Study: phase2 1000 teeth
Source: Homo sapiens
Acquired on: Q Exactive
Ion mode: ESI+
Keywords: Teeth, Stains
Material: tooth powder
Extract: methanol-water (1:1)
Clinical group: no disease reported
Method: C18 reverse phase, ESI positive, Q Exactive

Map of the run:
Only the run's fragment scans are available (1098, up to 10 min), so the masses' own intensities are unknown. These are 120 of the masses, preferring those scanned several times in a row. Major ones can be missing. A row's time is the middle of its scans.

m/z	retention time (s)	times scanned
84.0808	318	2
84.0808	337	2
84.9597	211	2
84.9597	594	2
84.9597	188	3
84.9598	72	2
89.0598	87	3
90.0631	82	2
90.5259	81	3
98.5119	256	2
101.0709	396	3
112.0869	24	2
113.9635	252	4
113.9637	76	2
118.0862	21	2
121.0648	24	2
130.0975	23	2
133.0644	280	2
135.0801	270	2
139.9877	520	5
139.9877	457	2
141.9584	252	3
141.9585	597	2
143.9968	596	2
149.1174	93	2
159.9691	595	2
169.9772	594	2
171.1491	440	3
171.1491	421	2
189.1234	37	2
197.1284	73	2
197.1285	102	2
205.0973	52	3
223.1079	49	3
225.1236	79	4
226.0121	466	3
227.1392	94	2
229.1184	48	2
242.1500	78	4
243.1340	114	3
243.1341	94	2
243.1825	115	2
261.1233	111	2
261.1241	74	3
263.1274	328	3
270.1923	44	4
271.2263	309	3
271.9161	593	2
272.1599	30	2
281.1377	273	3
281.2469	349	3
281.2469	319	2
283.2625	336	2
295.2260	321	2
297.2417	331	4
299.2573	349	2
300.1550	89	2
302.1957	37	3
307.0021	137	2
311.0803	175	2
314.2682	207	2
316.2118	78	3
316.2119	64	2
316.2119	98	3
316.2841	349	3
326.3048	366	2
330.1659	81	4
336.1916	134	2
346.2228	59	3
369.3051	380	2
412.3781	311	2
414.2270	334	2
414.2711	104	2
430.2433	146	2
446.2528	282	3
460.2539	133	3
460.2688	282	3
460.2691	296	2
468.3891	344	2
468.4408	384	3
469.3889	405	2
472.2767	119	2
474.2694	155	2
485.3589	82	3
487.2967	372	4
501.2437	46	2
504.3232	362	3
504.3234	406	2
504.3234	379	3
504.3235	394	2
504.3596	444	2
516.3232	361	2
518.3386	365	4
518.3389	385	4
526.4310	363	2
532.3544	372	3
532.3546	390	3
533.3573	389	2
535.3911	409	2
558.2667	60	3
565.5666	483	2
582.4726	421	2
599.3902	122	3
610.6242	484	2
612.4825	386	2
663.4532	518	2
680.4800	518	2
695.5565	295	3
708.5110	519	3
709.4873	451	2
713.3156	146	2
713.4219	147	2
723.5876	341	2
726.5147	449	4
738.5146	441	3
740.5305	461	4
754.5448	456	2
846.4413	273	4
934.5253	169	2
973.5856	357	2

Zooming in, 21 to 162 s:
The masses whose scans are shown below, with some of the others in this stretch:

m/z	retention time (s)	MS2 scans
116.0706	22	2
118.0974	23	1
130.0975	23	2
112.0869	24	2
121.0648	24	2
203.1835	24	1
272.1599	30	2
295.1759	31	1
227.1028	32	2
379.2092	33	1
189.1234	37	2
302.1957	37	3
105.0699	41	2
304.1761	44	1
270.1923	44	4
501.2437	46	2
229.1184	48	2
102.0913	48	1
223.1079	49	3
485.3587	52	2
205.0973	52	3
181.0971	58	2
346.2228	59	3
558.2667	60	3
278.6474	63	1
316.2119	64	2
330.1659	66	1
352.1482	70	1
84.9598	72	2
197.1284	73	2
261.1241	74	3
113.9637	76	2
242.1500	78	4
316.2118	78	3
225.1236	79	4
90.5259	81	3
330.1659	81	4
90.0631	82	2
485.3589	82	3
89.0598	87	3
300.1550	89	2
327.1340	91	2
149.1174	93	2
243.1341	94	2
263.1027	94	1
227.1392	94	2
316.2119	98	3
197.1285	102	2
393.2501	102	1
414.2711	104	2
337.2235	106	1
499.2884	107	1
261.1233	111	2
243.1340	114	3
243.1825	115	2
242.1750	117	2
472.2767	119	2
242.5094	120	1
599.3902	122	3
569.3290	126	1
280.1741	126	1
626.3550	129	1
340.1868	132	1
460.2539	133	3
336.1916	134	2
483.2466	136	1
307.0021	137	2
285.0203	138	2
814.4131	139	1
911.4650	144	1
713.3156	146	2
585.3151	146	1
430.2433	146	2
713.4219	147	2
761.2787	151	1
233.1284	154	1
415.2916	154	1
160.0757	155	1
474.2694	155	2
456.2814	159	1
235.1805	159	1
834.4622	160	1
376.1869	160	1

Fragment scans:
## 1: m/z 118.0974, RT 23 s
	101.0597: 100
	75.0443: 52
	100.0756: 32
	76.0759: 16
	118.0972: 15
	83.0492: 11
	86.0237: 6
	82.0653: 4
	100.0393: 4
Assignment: Ion formula probably C4H12N3O+.

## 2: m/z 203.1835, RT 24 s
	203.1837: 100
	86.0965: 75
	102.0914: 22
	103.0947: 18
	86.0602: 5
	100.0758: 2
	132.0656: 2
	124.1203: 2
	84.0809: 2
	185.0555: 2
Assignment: C11H24NO2+; most likely C11H23NO2 as [M+H]+. No structure assigned. The selected precursor is its M+1 isotope peak. (p = 0.70)

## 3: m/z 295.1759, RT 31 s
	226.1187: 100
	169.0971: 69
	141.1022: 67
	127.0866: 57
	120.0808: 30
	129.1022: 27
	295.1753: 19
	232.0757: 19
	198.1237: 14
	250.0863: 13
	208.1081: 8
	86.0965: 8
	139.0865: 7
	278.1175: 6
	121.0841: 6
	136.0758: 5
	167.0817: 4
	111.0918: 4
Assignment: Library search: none. Ranked ion formulas (unconfirmed): C14H23N4O3+ 0.74. Top candidate: [M+H]+ of C14H22N4O3. If C14H23N4O3+: assigned product ions: 226.1187 C10H16N3O3+, 208.1081 C10H14N3O2+, 198.1237 C9H16N3O2+, 169.0971 C8H13N2O2+, 167.0817 C8H11N2O2+, 141.1022 C7H13N2O+, 139.0865 C7H11N2O+, 136.0758 C8H10NO+, 129.1022 C6H13N2O+, 127.0866 C6H11N2O+, 120.0808 C8H10N+, 111.0918 C6H11N2+, 86.0965 C5H12N+.

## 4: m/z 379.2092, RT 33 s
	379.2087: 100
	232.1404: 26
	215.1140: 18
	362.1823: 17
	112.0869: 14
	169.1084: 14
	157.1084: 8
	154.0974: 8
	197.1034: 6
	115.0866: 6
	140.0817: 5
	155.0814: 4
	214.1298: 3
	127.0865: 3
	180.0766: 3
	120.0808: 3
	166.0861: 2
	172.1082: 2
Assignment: [M+H]+ of C17H26N6O4; probably Arg-Gly-Phe, NC(N)=NCCCC(N)C(=O)NCC(=O)NC(Cc1ccccc1)C(=O)O or a near isomer. (p = 0.71). Class: Polypeptides.
Fragment ions: 379.2087 C17H27N6O4+ precursor; 362.1823 C17H24N5O4+ loss of NH3; 232.1404 C8H18N5O3+; 215.1140 C8H15N4O3+; 214.1298 C8H16N5O2+; 197.1034 C8H13N4O2+; 180.0766 C8H10N3O2+; 172.1082 C7H14N3O2+; 169.1084 C7H13N4O+; 166.0861 C9H12NO2+; 157.1084 C6H13N4O+; 155.0814 C7H11N2O2+; 154.0974 C7H12N3O+; 140.0817 C6H10N3O+; 127.0865 C6H11N2O+; 120.0808 C8H10N+; 115.0866 C5H11N2O+; 112.0869 C5H10N3+

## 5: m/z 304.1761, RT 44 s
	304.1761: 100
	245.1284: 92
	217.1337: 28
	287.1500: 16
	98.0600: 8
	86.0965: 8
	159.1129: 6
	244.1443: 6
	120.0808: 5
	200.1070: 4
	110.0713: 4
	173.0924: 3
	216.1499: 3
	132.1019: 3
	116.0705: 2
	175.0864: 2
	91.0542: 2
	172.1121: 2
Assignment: [M+H]+ of C15H21N5O2; probably N=C(N)NCCCC1NC(=O)C(Cc2ccccc2)NC1=O or a near isomer. (p = 0.74). Class: Carboxylic acids and derivatives.
Fragment ions: 304.1761 C15H22N5O2+ precursor; 287.1500 C15H19N4O2+ loss of NH3; 245.1284 C14H17N2O2+ loss of CH5N3; 244.1443 C14H18N3O+ loss of CH4N2O; 217.1337 C13H17N2O+ loss of C2H5N3O; 200.1070 C13H14NO+; 159.1129 C7H15N2O2+; 120.0808 C8H10N+; 110.0713 C5H8N3+; 98.0600 C5H8NO+; 86.0965 C5H12N+

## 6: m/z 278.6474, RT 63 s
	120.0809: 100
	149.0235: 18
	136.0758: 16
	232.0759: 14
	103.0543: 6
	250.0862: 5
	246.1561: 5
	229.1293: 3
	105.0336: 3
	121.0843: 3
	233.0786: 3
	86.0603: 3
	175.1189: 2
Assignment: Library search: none. No confident formula.

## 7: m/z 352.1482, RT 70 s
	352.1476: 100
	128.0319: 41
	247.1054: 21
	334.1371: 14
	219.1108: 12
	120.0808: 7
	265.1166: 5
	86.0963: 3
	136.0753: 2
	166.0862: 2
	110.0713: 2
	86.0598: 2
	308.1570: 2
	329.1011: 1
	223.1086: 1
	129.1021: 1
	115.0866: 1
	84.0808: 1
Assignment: C14H23N3NaO6+; most likely C14H23N3O6 as [M+Na]+. No structure assigned. (p = 0.89).
Fragment ions: 352.1476 C14H23N3NaO6+ precursor; 334.1371 C14H21N3NaO5+ loss of H2O; 308.1570 C13H23N3NaO4+ loss of CO2; 265.1166 C11H18N2NaO4+ loss of C3H5NO2; 247.1054 C11H16N2NaO3+; 219.1108 C10H16N2NaO2+; 166.0862 C9H12NO2+; 136.0753 C8H10NO+; 128.0319 C3H7NNaO3+; 120.0808 C8H10N+; 110.0713 C5H8N3+; 86.0963 C5H12N+; 86.0598 C4H8NO+

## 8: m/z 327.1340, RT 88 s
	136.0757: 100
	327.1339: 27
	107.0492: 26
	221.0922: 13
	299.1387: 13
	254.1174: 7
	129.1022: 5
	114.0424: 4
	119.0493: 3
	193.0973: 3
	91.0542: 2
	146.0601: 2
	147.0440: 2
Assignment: [M+H]+ of C18H18N2O4; probably O=C1NC(Cc2ccc(O)cc2)C(=O)NC1Cc1ccc(O)cc1 or a near isomer. (p = 0.79). Class: Carboxylic acids and derivatives.
Fragment ions: 327.1339 C18H19N2O4+ precursor; 299.1387 C17H19N2O3+ loss of CO; 254.1174 C16H16NO2+ loss of C2H3NO2; 221.0922 C11H13N2O3+; 136.0757 C8H10NO+; 129.1022 C6H13N2O+; 107.0492 C7H7O+

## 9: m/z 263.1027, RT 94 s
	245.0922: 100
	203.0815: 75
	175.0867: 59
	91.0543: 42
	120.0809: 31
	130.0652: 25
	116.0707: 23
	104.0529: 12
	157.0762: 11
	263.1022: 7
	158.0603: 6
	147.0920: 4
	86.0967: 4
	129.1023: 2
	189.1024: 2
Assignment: [M+H]+ of C13H14N2O4; a weak lead is O=C(O)CC1NC(=O)C(Cc2ccccc2)NC1=O or something close to it. (p = 0.66). Class: Carboxylic acids and derivatives.
Fragment ions: 263.1022 C13H15N2O4+ precursor; 245.0922 C13H13N2O3+ loss of H2O; 203.0815 C11H11N2O2+ loss of C2H4O2; 175.0867 C10H11N2O+ loss of C3H4O3; 158.0603 C10H8NO+; 157.0762 C10H9N2+; 147.0920 C9H11N2+; 130.0652 C9H8N+; 120.0809 C8H10N+; 116.0707 C5H10NO2+; 91.0543 C7H7+

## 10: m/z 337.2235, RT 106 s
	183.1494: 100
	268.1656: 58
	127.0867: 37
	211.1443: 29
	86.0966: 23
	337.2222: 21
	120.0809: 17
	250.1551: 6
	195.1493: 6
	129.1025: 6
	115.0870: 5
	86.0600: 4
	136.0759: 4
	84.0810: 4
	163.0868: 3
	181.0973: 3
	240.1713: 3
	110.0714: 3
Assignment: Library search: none. Ranked ion formulas (unconfirmed): C17H29N4O3+ 0.43. Low-mass fragments fit 129.1025 C6H13N2O+, 120.0809 C8H10N+, 86.0966 C5H12N+.

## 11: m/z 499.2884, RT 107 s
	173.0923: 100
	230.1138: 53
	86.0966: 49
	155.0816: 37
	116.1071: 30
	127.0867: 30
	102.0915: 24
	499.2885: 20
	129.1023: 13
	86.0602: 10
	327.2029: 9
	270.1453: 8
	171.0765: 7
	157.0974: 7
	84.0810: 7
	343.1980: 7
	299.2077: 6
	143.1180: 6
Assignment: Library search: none. No confident formula. Low-mass fragments fit 86.0966 C5H12N+, 86.0602 C4H8NO+, 84.0810 C5H10N+.

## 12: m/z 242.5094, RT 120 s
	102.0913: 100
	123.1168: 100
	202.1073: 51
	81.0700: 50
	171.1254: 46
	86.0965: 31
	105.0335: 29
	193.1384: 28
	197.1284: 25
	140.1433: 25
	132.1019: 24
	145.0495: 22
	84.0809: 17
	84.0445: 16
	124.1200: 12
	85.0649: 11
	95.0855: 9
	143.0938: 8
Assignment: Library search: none. No confident formula.

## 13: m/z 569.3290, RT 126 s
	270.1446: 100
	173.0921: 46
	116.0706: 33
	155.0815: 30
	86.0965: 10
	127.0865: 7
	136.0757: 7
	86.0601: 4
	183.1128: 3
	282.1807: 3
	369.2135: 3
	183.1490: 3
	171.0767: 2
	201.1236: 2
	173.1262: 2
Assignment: Ion formula probably C26H45N6O8+. (p = 0.86). Class: Polypeptides.
Fragment ions: 270.1446 C12H20N3O4+; 173.0921 C7H13N2O3+; 155.0815 C7H11N2O2+; 136.0757 C8H10NO+; 127.0865 C6H11N2O+; 116.0706 C5H10NO2+; 86.0965 C5H12N+

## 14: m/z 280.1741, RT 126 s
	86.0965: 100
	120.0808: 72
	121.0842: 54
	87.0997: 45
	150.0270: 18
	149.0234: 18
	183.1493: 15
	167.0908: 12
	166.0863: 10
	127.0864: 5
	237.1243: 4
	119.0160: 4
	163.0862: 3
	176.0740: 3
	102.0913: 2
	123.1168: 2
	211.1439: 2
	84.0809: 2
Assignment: Ion formula probably C12H26NO6+. This scan alone may not settle the call. (p = 0.79).
Fragment ions: 167.0908 C6H15O5+; 166.0863 C9H12NO2+

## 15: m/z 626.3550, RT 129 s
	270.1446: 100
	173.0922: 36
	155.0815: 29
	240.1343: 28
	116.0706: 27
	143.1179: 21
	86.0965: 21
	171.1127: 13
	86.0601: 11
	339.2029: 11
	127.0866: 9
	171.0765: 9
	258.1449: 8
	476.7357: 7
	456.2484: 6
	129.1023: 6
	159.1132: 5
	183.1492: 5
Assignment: C28H48N7O9+; most likely C28H47N7O9 as [M+H]+. No structure assigned. (p = 0.74). Class: Polypeptides.
Fragment ions: 456.2484 C25H34N3O5+; 240.1343 C11H18N3O3+; 183.1492 C10H19N2O+; 173.0922 C7H13N2O3+; 171.1127 C8H15N2O2+; 171.0765 C7H11N2O3+; 159.1132 C7H15N2O2+; 155.0815 C7H11N2O2+; 143.1179 C7H15N2O+; 129.1023 C6H13N2O+; 127.0866 C6H11N2O+; 116.0706 C5H10NO2+; 86.0965 C5H12N+; 86.0601 C4H8NO+

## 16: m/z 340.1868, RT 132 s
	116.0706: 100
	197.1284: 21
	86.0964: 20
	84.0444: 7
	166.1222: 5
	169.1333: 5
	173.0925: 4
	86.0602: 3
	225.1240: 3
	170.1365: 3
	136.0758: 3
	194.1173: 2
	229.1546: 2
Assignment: [M+H]+ of C16H25N3O5; a weak lead is CCC(C)C(NC(=O)C1CCC(=O)N1)C(=O)N1CCCC1C(=O)O or something close to it. (p = 0.57).
Fragment ions: 197.1284 C10H17N2O2+; 173.0925 C7H13N2O3+; 169.1333 C9H17N2O+; 166.1222 C10H16NO+; 116.0706 C5H10NO2+; 86.0964 C5H12N+; 84.0444 C4H6NO+

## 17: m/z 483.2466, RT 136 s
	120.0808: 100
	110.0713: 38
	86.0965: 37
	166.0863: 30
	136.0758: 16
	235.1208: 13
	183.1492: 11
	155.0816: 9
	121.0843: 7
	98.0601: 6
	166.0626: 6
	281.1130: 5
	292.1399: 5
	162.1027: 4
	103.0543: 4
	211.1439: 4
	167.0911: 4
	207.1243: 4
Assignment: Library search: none. No confident formula. Low-mass fragments fit 120.0808 C8H10N+, 86.0965 C5H12N+.

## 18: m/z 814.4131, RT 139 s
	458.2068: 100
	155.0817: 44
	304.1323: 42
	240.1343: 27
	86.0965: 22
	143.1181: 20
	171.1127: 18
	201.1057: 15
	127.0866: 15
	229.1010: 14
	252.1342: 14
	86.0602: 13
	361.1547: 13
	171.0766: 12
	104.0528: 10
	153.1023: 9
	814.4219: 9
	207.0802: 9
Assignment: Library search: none. No confident formula. Low-mass fragments fit 143.1181 C7H15N2O+, 86.0965 C5H12N+, 86.0602 C4H8NO+.

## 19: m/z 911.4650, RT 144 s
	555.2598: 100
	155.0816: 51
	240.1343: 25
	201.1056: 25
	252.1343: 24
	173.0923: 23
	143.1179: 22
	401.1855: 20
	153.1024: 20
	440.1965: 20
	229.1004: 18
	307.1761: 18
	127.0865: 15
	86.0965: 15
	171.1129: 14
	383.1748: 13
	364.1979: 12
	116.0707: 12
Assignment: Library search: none. No confident formula. Low-mass fragments fit 153.1024 C8H13N2O+, 116.0707 C5H10NO2+, 86.0965 C5H12N+.

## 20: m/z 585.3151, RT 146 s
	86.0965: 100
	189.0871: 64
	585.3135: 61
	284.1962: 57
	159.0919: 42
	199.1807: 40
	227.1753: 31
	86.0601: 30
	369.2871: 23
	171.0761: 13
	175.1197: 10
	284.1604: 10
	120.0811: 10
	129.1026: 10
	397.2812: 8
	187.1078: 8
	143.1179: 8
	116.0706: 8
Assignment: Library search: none. No confident formula. Low-mass fragments fit 171.0761 C7H11N2O3+, 159.0919 C10H11N2+, 129.1026 C6H13N2O+, 120.0811 C8H10N+, 116.0706 C5H10NO2+, 86.0965 C5H12N+, 86.0601 C4H8NO+.

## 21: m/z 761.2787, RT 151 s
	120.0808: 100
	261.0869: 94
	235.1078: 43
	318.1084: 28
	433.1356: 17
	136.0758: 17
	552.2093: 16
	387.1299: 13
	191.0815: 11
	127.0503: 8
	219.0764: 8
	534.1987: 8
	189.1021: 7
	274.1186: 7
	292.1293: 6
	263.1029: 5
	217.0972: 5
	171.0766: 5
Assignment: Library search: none. No confident formula. Low-mass fragments fit 127.0503 C5H7N2O2+, 120.0808 C8H10N+.

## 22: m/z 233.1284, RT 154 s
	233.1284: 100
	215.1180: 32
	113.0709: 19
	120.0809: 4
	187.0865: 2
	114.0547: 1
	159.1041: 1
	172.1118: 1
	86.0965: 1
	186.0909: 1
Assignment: C13H17N2O2+; most likely C13H16N2O2 as [M+H]+. No structure assigned. (p = 0.73).
Fragment ions: 233.1284 C13H17N2O2+ precursor; 215.1180 C13H15N2O+ loss of H2O; 187.0865 C11H11N2O+ loss of C2H6O; 120.0809 C8H10N+; 114.0547 C5H8NO2+; 113.0709 C5H9N2O+

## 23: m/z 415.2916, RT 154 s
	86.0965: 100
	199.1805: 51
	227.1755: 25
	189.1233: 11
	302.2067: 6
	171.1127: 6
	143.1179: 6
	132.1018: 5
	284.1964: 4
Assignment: C20H39N4O5+; most likely C20H38N4O5 as [M+H]+. No structure assigned. (p = 0.99). Class: Polypeptides.
Fragment ions: 302.2067 C14H28N3O4+; 284.1964 C14H26N3O3+; 227.1755 C12H23N2O2+; 199.1805 C11H23N2O+; 189.1233 C8H17N2O3+; 171.1127 C8H15N2O2+; 143.1179 C7H15N2O+; 132.1018 C6H14NO2+; 86.0965 C5H12N+

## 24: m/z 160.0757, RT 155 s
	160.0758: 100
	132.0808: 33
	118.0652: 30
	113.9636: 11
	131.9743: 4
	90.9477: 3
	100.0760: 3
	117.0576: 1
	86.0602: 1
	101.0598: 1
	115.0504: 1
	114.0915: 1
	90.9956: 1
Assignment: Likely Indole-3-acetaldehyde, O=CCc1c[nH]c2ccccc12 (C10H9NO, [M+H]+). (p = 0.74). Class: Indoles and derivatives.
Fragment ions: 160.0758 C10H10NO+ precursor; 132.0808 C9H10N+ loss of CO; 118.0652 C8H8N+ loss of C2H2O
Ranked candidates for C10H9NO [M+H]+: 74% Indole-3-acetaldehyde, O=CCc1c[nH]c2ccccc12; 26% none of these

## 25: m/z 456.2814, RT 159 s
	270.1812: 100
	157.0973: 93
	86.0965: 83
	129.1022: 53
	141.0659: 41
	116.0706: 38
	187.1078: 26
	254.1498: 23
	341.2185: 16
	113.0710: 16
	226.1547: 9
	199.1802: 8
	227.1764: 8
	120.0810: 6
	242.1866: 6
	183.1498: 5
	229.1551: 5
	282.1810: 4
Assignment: C21H38N5O6+; most likely C21H37N5O6 as [M+H]+. No structure assigned. (p = 0.99).
Fragment ions: 341.2185 C16H29N4O4+; 270.1812 C13H24N3O3+; 254.1498 C12H20N3O3+; 242.1866 C12H24N3O2+; 229.1551 C11H21N2O3+; 227.1764 C12H23N2O2+; 226.1547 C11H20N3O2+; 199.1802 C11H23N2O+; 187.1078 C8H15N2O3+; 183.1498 C10H19N2O+; 157.0973 C7H13N2O2+; 141.0659 C6H9N2O2+; 129.1022 C6H13N2O+; 120.0810 C8H10N+; 116.0706 C5H10NO2+; 113.0710 C5H9N2O+; 86.0965 C5H12N+
Ranked candidates for C21H37N5O6 [M+H]+: 11% CC(C)CC(NC(N)=O)C(=O)NC(CC(C)C)C(=O)NC(C)C(=O)N1CCCC1C(=O)O (in silico); 89% none of these

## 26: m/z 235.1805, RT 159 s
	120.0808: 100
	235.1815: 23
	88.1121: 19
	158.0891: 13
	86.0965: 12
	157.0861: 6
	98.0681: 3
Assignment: C14H23N2O+; most likely C14H22N2O as [M+H]+. No structure assigned. (p = 0.96). Class: Carboxylic acids and derivatives.
Fragment ions: 235.1815 C14H23N2O+ precursor; 120.0808 C8H10N+; 88.1121 C5H14N+; 86.0965 C5H12N+

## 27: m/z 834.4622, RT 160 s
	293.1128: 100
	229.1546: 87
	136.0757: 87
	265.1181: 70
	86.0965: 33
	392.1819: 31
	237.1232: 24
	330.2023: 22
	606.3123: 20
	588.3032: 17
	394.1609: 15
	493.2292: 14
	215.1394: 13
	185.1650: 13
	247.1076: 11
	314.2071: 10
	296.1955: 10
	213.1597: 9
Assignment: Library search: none. No confident formula. Low-mass fragments fit 86.0965 C5H12N+.

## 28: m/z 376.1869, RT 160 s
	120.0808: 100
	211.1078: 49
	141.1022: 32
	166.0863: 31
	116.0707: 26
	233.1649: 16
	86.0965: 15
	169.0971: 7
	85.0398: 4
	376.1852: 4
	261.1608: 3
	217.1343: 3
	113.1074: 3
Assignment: C19H26N3O5+; most likely C19H25N3O5 as [M+H]+. No structure assigned. (p = 0.97). Class: Carboxylic acids and derivatives.
Fragment ions: 376.1852 C19H26N3O5+ precursor; 233.1649 C14H21N2O+; 211.1078 C10H15N2O3+; 169.0971 C8H13N2O2+; 166.0863 C9H12NO2+; 141.1022 C7H13N2O+; 120.0808 C8H10N+; 116.0707 C5H10NO2+; 86.0965 C5H12N+; 85.0398 C3H5N2O+
Ranked candidates for C19H25N3O5 [M+H]+: 22% CC(C)CC1NC(=O)C(CC(=O)NC(Cc2ccccc2)C(=O)O)NC1=O (in silico); 78% none of these

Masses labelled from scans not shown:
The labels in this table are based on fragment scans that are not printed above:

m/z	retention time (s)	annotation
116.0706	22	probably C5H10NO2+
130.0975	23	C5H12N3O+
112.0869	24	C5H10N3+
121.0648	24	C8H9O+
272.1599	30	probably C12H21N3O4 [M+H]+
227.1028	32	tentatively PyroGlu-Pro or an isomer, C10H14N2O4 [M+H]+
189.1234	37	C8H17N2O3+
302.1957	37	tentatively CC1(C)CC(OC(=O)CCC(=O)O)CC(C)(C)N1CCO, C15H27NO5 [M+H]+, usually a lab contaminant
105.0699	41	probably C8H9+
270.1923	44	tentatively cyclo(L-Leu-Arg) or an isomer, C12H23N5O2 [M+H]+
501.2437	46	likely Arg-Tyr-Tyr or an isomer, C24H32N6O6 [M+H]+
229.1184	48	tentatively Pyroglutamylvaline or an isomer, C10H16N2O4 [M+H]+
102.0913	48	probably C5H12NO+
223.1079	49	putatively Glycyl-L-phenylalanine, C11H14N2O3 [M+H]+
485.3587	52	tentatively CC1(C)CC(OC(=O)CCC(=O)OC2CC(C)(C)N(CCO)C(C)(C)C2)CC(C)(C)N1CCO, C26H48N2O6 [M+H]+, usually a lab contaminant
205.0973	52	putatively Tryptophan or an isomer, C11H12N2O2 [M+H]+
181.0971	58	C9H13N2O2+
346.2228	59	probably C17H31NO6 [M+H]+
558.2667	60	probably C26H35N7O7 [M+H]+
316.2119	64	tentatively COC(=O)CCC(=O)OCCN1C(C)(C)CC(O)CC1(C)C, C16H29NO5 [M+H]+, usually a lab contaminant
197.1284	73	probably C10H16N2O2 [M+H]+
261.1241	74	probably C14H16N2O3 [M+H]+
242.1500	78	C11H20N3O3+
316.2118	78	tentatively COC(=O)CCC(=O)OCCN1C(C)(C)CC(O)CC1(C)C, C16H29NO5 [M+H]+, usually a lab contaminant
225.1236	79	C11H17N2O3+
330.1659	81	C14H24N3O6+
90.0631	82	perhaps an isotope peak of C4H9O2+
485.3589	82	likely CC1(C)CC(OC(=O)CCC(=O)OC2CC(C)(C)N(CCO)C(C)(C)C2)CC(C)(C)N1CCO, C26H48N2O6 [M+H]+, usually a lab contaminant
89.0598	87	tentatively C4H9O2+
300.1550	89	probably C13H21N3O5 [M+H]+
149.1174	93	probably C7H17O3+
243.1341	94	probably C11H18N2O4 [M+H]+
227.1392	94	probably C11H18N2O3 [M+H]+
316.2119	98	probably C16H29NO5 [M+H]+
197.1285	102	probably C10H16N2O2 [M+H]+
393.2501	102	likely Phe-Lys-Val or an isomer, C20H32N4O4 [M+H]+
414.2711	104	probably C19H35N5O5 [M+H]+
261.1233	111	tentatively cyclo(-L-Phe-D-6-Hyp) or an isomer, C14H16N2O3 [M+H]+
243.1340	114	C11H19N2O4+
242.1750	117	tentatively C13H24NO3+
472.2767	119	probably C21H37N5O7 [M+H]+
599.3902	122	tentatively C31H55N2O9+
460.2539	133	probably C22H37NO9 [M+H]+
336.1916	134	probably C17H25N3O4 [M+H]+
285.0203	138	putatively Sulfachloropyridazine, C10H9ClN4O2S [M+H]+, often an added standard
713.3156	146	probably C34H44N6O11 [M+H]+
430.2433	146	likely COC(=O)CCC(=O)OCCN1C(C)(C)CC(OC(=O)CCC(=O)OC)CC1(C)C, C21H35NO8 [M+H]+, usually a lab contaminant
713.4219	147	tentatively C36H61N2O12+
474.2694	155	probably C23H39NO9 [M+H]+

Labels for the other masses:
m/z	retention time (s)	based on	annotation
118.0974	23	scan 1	tentatively C4H12N3O+
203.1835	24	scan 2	perhaps an isotope peak of C11H24NO2+
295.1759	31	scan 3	unknown
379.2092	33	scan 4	likely Arg-Gly-Phe or an isomer, C17H26N6O4 [M+H]+
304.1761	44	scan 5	likely N=C(N)NCCCC1NC(=O)C(Cc2ccccc2)NC1=O or an isomer, C15H21N5O2 [M+H]+
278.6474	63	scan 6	unknown
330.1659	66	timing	probably [M+H]+ of the molecule that gives 352.1482 (C14H23N3O6)
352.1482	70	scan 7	probably C14H23N3O6 [M+Na]+
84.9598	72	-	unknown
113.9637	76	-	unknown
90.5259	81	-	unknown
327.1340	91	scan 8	likely O=C1NC(Cc2ccc(O)cc2)C(=O)NC1Cc1ccc(O)cc1 or an isomer, C18H18N2O4 [M+H]+
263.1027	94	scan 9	tentatively O=C(O)CC1NC(=O)C(Cc2ccccc2)NC1=O or an isomer, C13H14N2O4 [M+H]+
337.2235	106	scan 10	unknown
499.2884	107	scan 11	unknown
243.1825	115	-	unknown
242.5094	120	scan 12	unknown
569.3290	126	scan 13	tentatively C26H45N6O8+
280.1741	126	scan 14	tentatively C12H26NO6+
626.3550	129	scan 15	probably C28H47N7O9 [M+H]+
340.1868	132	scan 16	tentatively CCC(C)C(NC(=O)C1CCC(=O)N1)C(=O)N1CCCC1C(=O)O or an isomer, C16H25N3O5 [M+H]+
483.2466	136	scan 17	unknown
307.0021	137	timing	probably [M+Na]+ of the molecule that gives 285.0203 (putatively Sulfachloropyridazine), often an added standard
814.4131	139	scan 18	unknown
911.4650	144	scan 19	unknown
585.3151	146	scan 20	unknown
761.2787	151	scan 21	unknown
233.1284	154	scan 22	probably C13H16N2O2 [M+H]+
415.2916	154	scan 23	probably C20H38N4O5 [M+H]+
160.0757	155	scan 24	likely Indole-3-acetaldehyde, C10H9NO [M+H]+
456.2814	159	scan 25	probably C21H37N5O6 [M+H]+
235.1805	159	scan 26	probably C14H22N2O [M+H]+
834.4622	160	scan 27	unknown
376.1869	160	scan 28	probably C19H25N3O5 [M+H]+

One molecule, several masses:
- At 70 s, 2 masses probably come from one molecule, C14H23N3O6: 352.1482 [M+Na]+ and 330.1659 [M+H]+.
- At 138 s, 2 masses probably come from one molecule, putatively Sulfachloropyridazine (C10H9ClN4O2S), often an added standard: 285.0203 [M+H]+ and 307.0021 [M+Na]+.